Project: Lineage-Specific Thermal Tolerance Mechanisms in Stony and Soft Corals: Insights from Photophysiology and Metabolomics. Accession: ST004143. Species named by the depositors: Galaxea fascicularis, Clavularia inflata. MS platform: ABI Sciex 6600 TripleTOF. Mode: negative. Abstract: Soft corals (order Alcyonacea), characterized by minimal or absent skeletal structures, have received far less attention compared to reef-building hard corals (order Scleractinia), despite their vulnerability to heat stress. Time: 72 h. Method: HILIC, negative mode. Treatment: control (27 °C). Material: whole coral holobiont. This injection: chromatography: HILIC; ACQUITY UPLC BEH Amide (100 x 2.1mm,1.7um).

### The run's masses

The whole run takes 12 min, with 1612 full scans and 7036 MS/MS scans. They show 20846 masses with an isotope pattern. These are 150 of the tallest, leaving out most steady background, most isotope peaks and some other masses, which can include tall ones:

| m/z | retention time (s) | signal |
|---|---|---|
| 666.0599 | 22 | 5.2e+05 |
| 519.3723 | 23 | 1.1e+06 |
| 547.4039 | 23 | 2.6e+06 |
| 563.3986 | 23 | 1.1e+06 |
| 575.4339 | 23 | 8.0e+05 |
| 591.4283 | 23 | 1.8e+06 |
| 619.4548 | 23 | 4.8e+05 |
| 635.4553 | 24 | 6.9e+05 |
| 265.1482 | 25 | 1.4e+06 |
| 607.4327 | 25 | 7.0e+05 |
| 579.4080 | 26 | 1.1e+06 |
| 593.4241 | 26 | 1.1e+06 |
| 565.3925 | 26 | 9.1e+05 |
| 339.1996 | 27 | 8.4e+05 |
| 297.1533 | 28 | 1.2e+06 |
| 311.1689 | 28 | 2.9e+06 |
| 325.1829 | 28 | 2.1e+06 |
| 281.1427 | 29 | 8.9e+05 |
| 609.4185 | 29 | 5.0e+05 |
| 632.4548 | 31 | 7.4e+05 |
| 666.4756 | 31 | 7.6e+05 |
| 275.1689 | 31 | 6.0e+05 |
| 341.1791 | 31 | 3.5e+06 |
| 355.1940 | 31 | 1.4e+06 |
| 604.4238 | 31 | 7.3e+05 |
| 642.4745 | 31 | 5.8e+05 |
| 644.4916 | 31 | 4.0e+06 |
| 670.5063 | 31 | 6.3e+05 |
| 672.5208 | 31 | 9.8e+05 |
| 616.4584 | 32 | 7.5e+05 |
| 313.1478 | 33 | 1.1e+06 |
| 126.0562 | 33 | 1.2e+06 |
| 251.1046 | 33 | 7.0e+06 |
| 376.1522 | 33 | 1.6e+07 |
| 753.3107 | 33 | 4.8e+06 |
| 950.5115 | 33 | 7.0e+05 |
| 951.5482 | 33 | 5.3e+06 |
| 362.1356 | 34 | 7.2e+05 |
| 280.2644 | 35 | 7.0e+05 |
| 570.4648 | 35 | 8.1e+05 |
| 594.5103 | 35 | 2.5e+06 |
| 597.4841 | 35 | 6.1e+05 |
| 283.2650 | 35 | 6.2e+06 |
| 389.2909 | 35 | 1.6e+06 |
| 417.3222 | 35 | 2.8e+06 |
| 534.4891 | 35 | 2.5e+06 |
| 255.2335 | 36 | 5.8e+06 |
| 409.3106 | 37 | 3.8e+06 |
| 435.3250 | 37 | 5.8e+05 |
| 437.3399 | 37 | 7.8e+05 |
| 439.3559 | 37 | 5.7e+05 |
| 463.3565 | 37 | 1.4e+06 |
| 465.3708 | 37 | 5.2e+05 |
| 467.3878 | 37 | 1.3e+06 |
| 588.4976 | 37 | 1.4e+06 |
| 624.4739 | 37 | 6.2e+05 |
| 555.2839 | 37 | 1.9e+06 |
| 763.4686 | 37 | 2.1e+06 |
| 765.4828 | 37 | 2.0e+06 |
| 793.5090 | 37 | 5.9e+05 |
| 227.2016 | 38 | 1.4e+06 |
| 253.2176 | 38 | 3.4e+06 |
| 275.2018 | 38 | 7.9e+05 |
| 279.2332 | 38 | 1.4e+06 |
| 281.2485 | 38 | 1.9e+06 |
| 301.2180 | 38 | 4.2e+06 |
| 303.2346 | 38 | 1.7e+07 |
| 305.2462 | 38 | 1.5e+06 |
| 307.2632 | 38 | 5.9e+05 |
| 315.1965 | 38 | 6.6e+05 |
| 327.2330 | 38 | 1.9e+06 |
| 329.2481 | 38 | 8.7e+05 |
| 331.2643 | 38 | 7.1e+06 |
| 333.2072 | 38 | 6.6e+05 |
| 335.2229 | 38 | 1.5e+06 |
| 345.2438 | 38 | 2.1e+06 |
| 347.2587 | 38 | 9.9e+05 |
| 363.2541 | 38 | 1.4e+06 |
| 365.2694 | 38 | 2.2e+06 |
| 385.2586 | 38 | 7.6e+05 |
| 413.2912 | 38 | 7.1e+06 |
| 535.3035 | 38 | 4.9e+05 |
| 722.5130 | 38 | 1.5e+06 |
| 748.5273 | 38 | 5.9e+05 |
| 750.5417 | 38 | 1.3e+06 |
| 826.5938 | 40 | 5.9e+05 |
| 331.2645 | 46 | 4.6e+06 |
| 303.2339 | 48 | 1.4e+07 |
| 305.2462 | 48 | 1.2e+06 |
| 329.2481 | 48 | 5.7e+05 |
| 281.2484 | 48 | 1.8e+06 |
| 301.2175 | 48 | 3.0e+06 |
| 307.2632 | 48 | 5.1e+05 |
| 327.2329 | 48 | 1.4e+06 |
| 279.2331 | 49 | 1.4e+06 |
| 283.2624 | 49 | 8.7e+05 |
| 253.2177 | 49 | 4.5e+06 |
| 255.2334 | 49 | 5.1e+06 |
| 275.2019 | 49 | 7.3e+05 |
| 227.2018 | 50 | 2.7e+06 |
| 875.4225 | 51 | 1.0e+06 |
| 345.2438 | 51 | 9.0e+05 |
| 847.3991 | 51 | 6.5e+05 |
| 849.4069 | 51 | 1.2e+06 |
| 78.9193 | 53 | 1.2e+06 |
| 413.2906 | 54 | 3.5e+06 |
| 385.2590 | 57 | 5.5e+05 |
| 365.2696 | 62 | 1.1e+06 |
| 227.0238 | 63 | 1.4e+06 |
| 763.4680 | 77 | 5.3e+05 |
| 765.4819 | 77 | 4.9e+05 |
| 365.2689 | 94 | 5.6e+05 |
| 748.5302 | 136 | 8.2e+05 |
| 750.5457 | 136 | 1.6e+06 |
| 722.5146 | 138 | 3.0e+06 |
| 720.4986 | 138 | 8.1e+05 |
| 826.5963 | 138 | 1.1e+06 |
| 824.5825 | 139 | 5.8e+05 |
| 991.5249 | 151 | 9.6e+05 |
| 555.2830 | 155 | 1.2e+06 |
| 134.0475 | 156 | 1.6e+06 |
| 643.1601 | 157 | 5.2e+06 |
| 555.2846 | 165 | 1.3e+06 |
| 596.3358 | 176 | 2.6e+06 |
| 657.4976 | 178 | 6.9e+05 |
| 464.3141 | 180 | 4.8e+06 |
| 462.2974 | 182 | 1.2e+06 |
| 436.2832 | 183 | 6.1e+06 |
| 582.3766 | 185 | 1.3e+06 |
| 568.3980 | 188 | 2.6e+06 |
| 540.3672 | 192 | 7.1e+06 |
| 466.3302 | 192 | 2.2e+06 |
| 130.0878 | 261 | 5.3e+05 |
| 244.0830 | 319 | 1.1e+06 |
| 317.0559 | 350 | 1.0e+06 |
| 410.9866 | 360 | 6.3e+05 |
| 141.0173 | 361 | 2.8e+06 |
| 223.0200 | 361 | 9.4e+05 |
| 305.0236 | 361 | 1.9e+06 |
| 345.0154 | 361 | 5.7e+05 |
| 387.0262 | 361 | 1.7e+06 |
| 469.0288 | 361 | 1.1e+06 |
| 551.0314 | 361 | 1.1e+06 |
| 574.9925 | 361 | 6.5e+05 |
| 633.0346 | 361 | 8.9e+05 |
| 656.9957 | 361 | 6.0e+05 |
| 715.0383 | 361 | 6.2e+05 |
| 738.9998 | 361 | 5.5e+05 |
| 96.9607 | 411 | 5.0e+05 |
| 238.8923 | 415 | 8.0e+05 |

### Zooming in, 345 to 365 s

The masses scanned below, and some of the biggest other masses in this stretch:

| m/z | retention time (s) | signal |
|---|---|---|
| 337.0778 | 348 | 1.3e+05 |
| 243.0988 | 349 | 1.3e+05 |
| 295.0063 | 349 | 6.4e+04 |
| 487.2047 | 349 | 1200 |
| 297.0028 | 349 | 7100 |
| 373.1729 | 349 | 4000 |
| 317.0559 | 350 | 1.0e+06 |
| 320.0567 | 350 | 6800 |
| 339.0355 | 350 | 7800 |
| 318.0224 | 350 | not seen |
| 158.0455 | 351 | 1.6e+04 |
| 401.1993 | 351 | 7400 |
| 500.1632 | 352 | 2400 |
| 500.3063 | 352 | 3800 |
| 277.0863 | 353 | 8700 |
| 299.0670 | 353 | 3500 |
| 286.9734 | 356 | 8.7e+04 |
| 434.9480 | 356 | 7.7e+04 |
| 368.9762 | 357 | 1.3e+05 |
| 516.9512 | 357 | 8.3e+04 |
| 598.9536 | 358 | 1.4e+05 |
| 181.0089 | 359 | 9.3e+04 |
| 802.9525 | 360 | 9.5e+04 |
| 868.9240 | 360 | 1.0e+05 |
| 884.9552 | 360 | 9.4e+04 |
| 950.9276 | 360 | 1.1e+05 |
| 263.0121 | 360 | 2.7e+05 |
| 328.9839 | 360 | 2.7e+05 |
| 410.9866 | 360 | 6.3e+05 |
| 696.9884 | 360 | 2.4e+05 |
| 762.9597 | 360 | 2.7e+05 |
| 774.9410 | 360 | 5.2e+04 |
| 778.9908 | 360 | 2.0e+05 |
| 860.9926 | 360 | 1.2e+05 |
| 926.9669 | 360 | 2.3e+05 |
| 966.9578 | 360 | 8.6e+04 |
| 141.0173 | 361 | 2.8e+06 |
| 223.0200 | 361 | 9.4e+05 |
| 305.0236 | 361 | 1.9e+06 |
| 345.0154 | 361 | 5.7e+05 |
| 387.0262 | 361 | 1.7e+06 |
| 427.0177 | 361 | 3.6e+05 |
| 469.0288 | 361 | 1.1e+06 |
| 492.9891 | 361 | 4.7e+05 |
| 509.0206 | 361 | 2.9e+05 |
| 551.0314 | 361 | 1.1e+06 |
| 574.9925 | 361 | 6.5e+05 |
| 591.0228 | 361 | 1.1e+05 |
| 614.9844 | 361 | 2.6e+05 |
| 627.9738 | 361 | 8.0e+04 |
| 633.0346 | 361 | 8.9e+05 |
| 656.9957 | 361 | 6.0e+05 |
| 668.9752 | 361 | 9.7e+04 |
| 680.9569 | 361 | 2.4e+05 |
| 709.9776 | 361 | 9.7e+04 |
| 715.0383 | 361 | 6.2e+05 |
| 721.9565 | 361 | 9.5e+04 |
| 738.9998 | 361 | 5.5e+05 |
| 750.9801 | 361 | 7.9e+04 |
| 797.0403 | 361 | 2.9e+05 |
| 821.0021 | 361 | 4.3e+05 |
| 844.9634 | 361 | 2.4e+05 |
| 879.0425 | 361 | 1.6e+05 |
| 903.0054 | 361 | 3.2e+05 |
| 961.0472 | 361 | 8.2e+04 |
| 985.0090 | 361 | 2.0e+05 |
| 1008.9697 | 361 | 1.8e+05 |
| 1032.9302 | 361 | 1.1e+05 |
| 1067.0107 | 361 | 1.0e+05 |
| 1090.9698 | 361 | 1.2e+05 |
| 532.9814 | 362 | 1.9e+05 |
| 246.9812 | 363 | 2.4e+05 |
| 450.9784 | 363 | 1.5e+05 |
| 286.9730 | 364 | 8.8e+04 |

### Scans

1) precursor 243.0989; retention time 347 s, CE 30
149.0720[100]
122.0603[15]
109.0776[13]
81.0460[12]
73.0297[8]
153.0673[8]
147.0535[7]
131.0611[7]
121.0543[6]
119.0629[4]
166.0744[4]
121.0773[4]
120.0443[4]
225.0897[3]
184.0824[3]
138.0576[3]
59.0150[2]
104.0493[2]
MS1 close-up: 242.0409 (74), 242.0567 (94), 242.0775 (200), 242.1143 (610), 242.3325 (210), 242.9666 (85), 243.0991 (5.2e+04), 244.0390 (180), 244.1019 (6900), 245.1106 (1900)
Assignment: Tentative composition C10H15N2O5-. Confidence 0.53.
Assigned peaks: 73.0297 C3H5O2- loss of C7H10N2O3; 81.0460 C4H5N2- loss of C6H10O5; 109.0776 C6H9N2- loss of C4H6O5; 121.0773 C7H9N2- loss of C3H6O5; 122.0603 C7H8NO- loss of C3H7NO4; 131.0611 C8H7N2-; 149.0720 C8H9N2O- loss of C2H6O4; 153.0673 C7H9N2O2- loss of C3H6O3

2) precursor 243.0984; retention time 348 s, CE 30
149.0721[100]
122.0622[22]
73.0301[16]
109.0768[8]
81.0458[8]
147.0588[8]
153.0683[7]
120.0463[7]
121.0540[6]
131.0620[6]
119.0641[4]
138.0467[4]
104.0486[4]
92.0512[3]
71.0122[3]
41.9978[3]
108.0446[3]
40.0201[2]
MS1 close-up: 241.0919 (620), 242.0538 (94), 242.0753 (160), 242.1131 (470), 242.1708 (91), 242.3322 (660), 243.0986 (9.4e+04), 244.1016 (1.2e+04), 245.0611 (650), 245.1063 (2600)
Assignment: Tentative composition C10H15N2O5-. Confidence 0.53.
Assigned peaks: 73.0301 C3H5O2- loss of C7H10N2O3; 81.0458 C4H5N2- loss of C6H10O5; 109.0768 C6H9N2- loss of C4H6O5; 120.0463 C7H6NO- loss of C3H9NO4; 131.0620 C8H7N2-; 149.0721 C8H9N2O- loss of C2H6O4

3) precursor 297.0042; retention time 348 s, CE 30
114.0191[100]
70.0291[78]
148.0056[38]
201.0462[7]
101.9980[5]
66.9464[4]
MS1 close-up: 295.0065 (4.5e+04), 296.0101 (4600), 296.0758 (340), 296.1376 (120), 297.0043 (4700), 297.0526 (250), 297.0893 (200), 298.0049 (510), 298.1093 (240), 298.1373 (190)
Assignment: Tentative composition C8H11N2O6S2-. The selected precursor is its M+2 isotope peak. Confidence 0.73.

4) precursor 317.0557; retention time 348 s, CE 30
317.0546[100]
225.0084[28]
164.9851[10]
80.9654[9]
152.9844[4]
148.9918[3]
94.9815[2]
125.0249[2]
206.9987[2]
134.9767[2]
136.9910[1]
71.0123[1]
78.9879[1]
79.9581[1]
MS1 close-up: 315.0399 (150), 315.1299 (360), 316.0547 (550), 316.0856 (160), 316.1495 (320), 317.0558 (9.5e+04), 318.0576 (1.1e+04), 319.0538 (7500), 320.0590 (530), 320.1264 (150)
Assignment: Ion formula C9H17O10S-; adduct and structure open. Confidence 0.99.
Assigned peaks: 80.9654 HO3S-; 94.9815 CH3O3S-; 125.0249 C6H5O3-; 148.9918 C4H5O4S- loss of C5H12O6; 225.0084 C6H9O7S- loss of C3H8O3; 317.0546 precursor

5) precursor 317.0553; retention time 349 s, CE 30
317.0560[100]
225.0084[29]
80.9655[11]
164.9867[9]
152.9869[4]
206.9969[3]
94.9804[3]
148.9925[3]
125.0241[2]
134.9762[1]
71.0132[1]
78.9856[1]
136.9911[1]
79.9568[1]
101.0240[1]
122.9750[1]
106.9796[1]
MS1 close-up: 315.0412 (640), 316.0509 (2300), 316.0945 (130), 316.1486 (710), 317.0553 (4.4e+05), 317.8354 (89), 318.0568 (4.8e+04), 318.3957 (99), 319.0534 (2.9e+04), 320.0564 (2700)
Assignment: C9H17O10S-; most likely C9H18O10S as [M-H]-. No structure assigned. Confidence 0.99.
Assigned peaks: 80.9655 HO3S-; 94.9804 CH3O3S-; 125.0241 C6H5O3-; 134.9762 C3H3O4S- loss of C6H14O6; 152.9869 C3H5O5S- loss of C6H12O5; 164.9867 C4H5O5S- loss of C5H12O5; 206.9969 C6H7O6S-; 225.0084 C6H9O7S- loss of C3H8O3; 317.0560 precursor
Possible structures for C9H18O10S [M-H]- (probability): O=S(=O)(O)CC1OC(OCC(O)CO)C(O)C(O)C1O, p=0.44; O=S(=O)(O)CC1OC(OC(CO)CO)C(O)C(O)C1O, p=0.19; something else, p=0.37

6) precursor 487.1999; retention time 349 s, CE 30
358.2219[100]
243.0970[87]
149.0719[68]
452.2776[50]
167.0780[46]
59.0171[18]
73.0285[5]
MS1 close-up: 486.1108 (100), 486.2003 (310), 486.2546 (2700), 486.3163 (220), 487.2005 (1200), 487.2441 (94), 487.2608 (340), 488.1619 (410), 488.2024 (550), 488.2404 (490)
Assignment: The ion at 243.0970 would be the monomer if this is a proton-bound dimer. Ranked ion formulas (unconfirmed): C25H29F2N4O2S- 0.20.

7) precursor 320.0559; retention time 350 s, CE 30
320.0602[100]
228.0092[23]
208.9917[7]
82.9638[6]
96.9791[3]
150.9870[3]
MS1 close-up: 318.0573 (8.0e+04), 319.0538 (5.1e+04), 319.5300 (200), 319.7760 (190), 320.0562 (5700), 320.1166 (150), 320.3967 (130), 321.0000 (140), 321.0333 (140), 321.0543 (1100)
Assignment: Ranked ion formulas (unconfirmed): C10H14N3O7S- 0.28.

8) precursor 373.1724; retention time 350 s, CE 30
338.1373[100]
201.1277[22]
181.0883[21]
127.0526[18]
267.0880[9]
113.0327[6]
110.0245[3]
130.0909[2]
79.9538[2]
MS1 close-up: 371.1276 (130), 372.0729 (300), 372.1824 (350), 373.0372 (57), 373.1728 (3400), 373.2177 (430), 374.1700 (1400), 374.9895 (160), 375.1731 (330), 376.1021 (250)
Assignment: Tentative composition C15H25N4O7-. Confidence 0.57.
Assigned peaks: 267.0880 C13H15O6- loss of C2H10N4O; 338.1373 C15H20N3O6- loss of H2O + NH3
Possible structures for C15H26N4O7 [M-H]- (probability): CCC(C)C(NC(=O)C(C)NC(=O)CNC(=O)C(N)CC(=O)O)C(=O)O (in silico), p=0.05; Asp-Ile-Gln, CCC(C)C(NC(=O)C(N)CC(=O)O)C(=O)NC(CCC(N)=O)C(=O)O, p=0.04; Asn-Glu-Ile, CCC(C)C(NC(=O)C(CCC(=O)O)NC(=O)C(N)CC(N)=O)C(=O)O, p=0.04; something else, p=0.87

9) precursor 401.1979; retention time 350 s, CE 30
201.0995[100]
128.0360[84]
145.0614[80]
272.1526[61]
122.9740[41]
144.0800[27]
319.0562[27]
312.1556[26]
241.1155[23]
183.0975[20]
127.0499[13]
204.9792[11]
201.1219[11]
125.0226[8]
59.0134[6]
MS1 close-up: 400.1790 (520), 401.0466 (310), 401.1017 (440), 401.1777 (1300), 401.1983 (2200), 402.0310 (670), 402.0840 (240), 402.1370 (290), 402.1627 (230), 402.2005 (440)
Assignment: By mass alone: 145.0614 C5H9N2O3-, 128.0360 C5H6NO3-, 59.0134 C2H3O2-. The spectrum may be mixed.

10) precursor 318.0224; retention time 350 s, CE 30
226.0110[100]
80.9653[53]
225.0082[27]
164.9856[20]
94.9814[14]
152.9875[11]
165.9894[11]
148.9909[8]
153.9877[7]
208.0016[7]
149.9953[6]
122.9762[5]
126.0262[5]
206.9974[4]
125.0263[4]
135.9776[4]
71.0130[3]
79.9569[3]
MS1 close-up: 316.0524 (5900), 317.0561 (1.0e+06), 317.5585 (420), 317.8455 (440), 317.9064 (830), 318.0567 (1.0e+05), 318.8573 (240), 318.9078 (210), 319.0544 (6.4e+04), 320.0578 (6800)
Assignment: Ranked ion formulas (unconfirmed): C10H12N3O5S2- 0.75. If right, neutral C10H13N3O5S2, [M-H]-. Under C10H12N3O5S2-: fragment formulas: 226.0110 C8H8N3OS2-, 208.0016 C8H6N3S2-, 164.9856 C4H5O5S-, 148.9909 C4H5O4S-, 122.9762 C2H3O4S-, 94.9814 CH3O3S-, 80.9653 HO3S-.

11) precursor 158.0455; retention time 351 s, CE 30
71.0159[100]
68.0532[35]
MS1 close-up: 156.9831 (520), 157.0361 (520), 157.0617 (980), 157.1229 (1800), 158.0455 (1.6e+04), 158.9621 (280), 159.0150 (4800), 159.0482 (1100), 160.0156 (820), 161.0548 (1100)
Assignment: Tentative composition C6H8NO4-. This scan alone may not settle the call. Some main peaks are unassigned, so the spectrum may be mixed.

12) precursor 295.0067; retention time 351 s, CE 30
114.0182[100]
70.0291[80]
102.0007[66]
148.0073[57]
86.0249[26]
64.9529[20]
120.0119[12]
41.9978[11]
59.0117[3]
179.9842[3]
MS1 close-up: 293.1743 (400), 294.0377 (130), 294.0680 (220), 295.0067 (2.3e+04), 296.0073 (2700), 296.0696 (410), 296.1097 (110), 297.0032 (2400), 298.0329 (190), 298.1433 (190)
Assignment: C8H11N2O6S2-; most likely C8H12N2O6S2 as [M-H]-. No structure assigned. Confidence 0.99. Likely class: Carboxylic acids and derivatives.
Assigned peaks: 41.9978 CNO-; 64.9529 HS2-; 70.0291 C3H4NO-; 86.0249 C3H4NO2-; 120.0119 C3H6NO2S- loss of C5H5NO4S; 148.0073 C4H6NO3S- loss of C4H5NO3S
Possible structures for C8H12N2O6S2 [M-H]- (probability): O=CNC(CSSCC(NC=O)C(=O)O)C(=O)O, p=0.48; O=CNC(CSSCC(C=O)NC(=O)O)C(=O)O, p=0.12; NC(CSSCC(C(=O)O)N(C=O)C=O)C(=O)O, p=0.06; something else, p=0.34

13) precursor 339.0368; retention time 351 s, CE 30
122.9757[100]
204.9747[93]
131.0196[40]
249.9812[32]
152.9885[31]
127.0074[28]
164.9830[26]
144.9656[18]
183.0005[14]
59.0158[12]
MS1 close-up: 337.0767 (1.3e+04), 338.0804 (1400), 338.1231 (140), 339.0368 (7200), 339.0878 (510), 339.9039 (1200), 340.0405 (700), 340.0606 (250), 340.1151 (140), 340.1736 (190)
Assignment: C9H16NaO10S-; most likely C9H18O10S as [M+Na-2H]-. No structure assigned. This ion alone may not settle the call. Confidence 0.92.
Assigned peaks: 122.9757 C2H3O4S-; 127.0074 C2H7O4S-; 164.9830 C2H6NaO5S- loss of C7H10O5

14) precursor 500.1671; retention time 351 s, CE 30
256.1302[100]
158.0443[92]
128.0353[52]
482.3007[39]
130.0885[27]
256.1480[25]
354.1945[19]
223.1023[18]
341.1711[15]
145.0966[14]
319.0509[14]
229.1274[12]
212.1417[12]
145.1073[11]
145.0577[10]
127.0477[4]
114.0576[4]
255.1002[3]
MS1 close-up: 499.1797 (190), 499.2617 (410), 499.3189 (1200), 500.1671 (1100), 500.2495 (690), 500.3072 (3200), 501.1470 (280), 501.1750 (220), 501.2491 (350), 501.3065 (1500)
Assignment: By mass alone: 128.0353 C5H6NO3-. The spectrum may be mixed.

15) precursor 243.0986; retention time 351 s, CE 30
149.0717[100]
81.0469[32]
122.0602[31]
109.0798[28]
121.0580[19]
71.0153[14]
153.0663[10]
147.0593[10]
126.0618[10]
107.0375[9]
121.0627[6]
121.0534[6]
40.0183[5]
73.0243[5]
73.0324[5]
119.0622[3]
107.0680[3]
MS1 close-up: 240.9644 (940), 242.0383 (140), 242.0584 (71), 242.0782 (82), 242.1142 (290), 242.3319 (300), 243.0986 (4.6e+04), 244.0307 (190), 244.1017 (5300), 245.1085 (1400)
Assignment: Tentative composition C10H15N2O5-. This ion alone may not settle the call. Confidence 0.87.
Assigned peaks: 40.0183 C2H2N-; 121.0627 C3H9N2O3- loss of C7H6O2; 122.0602 C7H8NO- loss of C3H7NO4; 149.0717 C8H9N2O- loss of C2H6O4; 153.0663 C7H9N2O2- loss of C3H6O3

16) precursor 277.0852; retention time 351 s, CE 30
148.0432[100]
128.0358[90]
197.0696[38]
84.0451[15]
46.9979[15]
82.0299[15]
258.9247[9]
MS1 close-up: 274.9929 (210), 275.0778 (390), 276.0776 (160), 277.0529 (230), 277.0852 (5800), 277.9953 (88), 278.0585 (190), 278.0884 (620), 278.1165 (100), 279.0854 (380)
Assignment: Ion formula C10H17N2O5S-; adduct and structure open. Confidence 0.99.
Assigned peaks: 82.0299 C4H4NO- loss of C6H13NO4S; 84.0451 C4H6NO- loss of C6H11NO4S; 128.0358 C5H6NO3- loss of C5H11NO2S; 148.0432 C5H10NO2S- loss of C5H7NO3; 197.0696 C9H11NO4-•

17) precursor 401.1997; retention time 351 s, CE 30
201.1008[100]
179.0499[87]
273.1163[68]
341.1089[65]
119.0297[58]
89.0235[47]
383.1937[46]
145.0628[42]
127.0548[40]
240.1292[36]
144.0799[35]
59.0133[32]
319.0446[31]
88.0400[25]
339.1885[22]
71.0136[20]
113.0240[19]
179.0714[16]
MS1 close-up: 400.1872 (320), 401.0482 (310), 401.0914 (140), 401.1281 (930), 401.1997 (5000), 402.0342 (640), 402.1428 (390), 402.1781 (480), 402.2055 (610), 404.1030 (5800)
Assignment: By mass alone: 127.0548 C10H7-, 113.0240 C5H5O3-, 89.0235 C3H5O3-, 88.0400 C3H6NO2-, 71.0136 C3H3O2-, 59.0133 C2H3O2-. Often a marker: 113.0240 (hexuronic acid or hexose fragment), 89.0235 (lactate); isomers are possible.

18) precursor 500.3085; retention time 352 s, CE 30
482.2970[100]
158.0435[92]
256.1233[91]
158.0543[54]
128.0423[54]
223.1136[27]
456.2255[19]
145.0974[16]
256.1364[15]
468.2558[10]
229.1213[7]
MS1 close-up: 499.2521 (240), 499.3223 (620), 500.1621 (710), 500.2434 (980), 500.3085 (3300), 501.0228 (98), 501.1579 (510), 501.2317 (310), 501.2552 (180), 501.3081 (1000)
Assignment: Neutral losses: H2O to 482.2970. By mass alone: 145.0974 C6H13N2O2-.

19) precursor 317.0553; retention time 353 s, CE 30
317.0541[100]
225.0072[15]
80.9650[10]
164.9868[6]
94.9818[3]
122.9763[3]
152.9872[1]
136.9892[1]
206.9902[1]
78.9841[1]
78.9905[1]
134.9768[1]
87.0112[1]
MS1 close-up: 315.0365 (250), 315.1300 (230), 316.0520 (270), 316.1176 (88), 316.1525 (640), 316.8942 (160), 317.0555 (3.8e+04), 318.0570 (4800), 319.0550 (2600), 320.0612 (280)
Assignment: C9H17O10S-; most likely C9H18O10S as [M-H]-. No structure assigned. Confidence 0.97.
Assigned peaks: 80.9650 HO3S-; 122.9763 C2H3O4S- loss of C7H14O6; 152.9872 C3H5O5S- loss of C6H12O5; 164.9868 C4H5O5S- loss of C5H12O5; 225.0072 C6H9O7S- loss of C3H8O3; 317.0541 precursor
Possible structures for C9H18O10S [M-H]- (probability): O=S(=O)(O)CC1OC(OCC(O)CO)C(O)C(O)C1O, p=0.44; O=S(=O)(O)CC1OC(OC(CO)CO)C(O)C(O)C1O, p=0.19; something else, p=0.37

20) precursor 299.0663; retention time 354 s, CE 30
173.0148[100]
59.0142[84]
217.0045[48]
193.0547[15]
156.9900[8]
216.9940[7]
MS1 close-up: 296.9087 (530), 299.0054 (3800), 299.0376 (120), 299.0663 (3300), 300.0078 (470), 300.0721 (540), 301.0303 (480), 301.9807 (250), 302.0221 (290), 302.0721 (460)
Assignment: [M+Na-2H]- of C10H18N2O5S; best candidate, uncertain: gamma-Glutamylmethionine, CSCCC(NC(=O)CCC(N)C(=O)O)C(=O)O. This ion alone may not settle the call. Confidence 0.55. The spectrum may be mixed.
Assigned peaks: 59.0142 C2H3O2-; 193.0547 C7H13O4S- loss of C3H3N2NaO

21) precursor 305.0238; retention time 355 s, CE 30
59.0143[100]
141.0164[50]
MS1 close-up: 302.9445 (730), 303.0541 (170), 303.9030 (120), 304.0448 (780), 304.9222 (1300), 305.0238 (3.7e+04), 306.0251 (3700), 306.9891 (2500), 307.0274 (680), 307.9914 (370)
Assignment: Reads as salt cluster ion (C8H12O8Na3-). Confidence 0.97.

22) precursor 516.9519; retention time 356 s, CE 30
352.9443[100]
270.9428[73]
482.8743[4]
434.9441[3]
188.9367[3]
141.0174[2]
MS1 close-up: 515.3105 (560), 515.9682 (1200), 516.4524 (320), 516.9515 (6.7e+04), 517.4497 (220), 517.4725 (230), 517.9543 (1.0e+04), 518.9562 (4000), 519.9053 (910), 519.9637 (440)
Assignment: Likely inorganic or metal-containing ion. Confidence 0.80.

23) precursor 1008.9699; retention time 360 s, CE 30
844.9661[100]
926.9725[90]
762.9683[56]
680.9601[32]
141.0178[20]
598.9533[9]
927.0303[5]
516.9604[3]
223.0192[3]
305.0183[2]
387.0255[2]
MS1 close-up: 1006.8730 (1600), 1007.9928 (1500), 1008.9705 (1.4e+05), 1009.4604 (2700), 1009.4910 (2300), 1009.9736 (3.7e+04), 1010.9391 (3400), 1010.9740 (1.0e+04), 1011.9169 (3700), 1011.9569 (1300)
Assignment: Reads as salt cluster ion (C22H36O26PNa8K2-). Confidence 0.90.

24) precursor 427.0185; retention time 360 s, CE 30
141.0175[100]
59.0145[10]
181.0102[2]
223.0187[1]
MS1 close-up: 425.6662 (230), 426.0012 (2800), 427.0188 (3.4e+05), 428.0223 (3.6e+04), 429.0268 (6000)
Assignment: Reads as salt cluster ion (C10H16O11Na5-). Confidence 0.88.

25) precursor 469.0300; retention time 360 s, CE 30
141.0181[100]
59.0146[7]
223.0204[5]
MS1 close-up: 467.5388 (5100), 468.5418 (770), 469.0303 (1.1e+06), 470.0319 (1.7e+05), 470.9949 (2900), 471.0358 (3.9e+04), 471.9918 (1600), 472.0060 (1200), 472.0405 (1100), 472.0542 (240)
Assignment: Reads as salt cluster ion (C12H18O12Na5-). Confidence 0.92.

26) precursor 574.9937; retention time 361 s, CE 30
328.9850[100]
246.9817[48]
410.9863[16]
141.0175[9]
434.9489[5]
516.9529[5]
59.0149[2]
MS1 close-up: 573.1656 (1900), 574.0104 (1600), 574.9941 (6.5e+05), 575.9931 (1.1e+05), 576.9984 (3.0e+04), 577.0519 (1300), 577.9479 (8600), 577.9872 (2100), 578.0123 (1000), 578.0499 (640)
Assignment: Likely inorganic or metal-containing ion. Confidence 0.80.

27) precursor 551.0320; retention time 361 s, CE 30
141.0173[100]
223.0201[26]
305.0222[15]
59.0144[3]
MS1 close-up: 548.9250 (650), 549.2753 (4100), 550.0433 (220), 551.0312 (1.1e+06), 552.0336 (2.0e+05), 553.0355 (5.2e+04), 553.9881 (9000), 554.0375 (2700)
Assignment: Reads as salt cluster ion (C14H21O14Na6-). Confidence 0.94.

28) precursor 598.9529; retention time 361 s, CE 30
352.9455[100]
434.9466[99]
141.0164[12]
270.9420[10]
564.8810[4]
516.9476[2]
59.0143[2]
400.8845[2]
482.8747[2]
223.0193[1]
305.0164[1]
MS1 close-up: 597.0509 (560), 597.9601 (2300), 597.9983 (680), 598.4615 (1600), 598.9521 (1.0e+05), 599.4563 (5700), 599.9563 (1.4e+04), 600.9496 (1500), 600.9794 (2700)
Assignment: Likely inorganic or metal-containing ion. Confidence 0.80.

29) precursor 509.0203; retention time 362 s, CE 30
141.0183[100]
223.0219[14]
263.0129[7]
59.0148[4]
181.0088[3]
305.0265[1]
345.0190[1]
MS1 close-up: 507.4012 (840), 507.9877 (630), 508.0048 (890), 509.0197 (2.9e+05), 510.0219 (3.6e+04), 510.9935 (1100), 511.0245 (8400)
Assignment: Reads as salt cluster ion (C12H19O13Na6-). Confidence 0.65.

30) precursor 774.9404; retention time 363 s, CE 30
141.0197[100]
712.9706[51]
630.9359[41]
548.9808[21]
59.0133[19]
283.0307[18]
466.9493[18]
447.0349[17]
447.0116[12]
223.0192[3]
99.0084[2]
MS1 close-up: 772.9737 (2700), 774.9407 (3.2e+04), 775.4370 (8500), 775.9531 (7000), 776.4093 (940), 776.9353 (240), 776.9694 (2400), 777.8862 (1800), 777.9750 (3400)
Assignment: By mass alone: 141.0197 C6H5O4-, 59.0133 C2H3O2-.

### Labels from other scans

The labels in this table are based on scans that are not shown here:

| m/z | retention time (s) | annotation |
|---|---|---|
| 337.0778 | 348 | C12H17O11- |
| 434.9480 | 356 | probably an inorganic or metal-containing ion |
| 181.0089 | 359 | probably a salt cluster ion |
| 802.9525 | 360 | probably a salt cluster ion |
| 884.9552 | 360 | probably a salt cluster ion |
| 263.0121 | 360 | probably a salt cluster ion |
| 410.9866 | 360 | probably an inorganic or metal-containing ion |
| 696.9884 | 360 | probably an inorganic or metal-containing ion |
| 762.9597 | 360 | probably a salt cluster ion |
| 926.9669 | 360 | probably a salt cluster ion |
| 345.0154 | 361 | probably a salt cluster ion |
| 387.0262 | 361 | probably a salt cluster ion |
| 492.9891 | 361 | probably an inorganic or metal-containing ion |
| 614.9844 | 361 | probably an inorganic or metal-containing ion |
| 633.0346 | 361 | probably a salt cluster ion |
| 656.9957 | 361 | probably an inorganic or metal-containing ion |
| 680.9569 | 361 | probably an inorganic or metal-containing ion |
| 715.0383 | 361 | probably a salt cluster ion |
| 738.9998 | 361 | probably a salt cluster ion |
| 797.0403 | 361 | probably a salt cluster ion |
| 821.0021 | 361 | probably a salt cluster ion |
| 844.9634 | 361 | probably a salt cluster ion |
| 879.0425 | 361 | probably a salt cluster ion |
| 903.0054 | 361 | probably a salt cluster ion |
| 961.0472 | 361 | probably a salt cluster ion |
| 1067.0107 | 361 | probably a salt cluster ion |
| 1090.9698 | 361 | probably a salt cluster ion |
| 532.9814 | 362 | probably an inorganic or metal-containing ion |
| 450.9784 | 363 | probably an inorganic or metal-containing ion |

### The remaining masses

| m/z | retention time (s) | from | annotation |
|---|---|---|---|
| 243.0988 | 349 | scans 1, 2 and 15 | tentatively C10H15N2O5- |
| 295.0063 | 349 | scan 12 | probably C8H12N2O6S2 [M-H]- |
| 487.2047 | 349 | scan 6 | unknown |
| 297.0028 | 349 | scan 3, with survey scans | probably an isotope peak of 295.0063 |
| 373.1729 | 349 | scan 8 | tentatively C15H25N4O7- |
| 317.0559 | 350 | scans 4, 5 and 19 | probably C9H18O10S [M-H]- |
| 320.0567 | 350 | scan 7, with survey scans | probably an isotope peak of 317.0559 |
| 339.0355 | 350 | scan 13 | probably C9H18O10S [M+Na-2H]- |
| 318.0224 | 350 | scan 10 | unknown |
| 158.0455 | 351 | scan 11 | tentatively C6H8NO4- (the spectrum may be mixed) |
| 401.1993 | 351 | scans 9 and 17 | unknown |
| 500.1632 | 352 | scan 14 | unknown |
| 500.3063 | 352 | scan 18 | unknown |
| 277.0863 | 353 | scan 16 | C10H17N2O5S- |
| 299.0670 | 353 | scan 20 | tentatively gamma-Glutamylmethionine, C10H18N2O5S [M+Na-2H]- (the spectrum may be mixed) |
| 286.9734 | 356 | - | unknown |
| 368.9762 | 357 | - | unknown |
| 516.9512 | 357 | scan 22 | probably an inorganic or metal-containing ion |
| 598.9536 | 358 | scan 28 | probably an inorganic or metal-containing ion |
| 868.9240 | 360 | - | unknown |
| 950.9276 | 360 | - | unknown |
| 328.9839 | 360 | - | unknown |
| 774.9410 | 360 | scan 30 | unknown |
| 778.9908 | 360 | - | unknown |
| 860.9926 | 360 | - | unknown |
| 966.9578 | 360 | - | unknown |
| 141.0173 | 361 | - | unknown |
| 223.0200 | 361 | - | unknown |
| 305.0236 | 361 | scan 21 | probably a salt cluster ion |
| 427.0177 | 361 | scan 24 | probably a salt cluster ion |
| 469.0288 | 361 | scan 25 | probably a salt cluster ion |
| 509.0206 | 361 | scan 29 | probably a salt cluster ion |
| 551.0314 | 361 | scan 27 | probably a salt cluster ion |
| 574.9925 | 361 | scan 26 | probably an inorganic or metal-containing ion |
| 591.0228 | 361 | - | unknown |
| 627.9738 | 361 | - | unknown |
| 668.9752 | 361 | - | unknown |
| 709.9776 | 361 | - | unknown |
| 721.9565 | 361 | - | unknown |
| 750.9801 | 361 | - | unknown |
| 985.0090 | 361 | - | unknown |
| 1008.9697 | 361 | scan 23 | probably a salt cluster ion |
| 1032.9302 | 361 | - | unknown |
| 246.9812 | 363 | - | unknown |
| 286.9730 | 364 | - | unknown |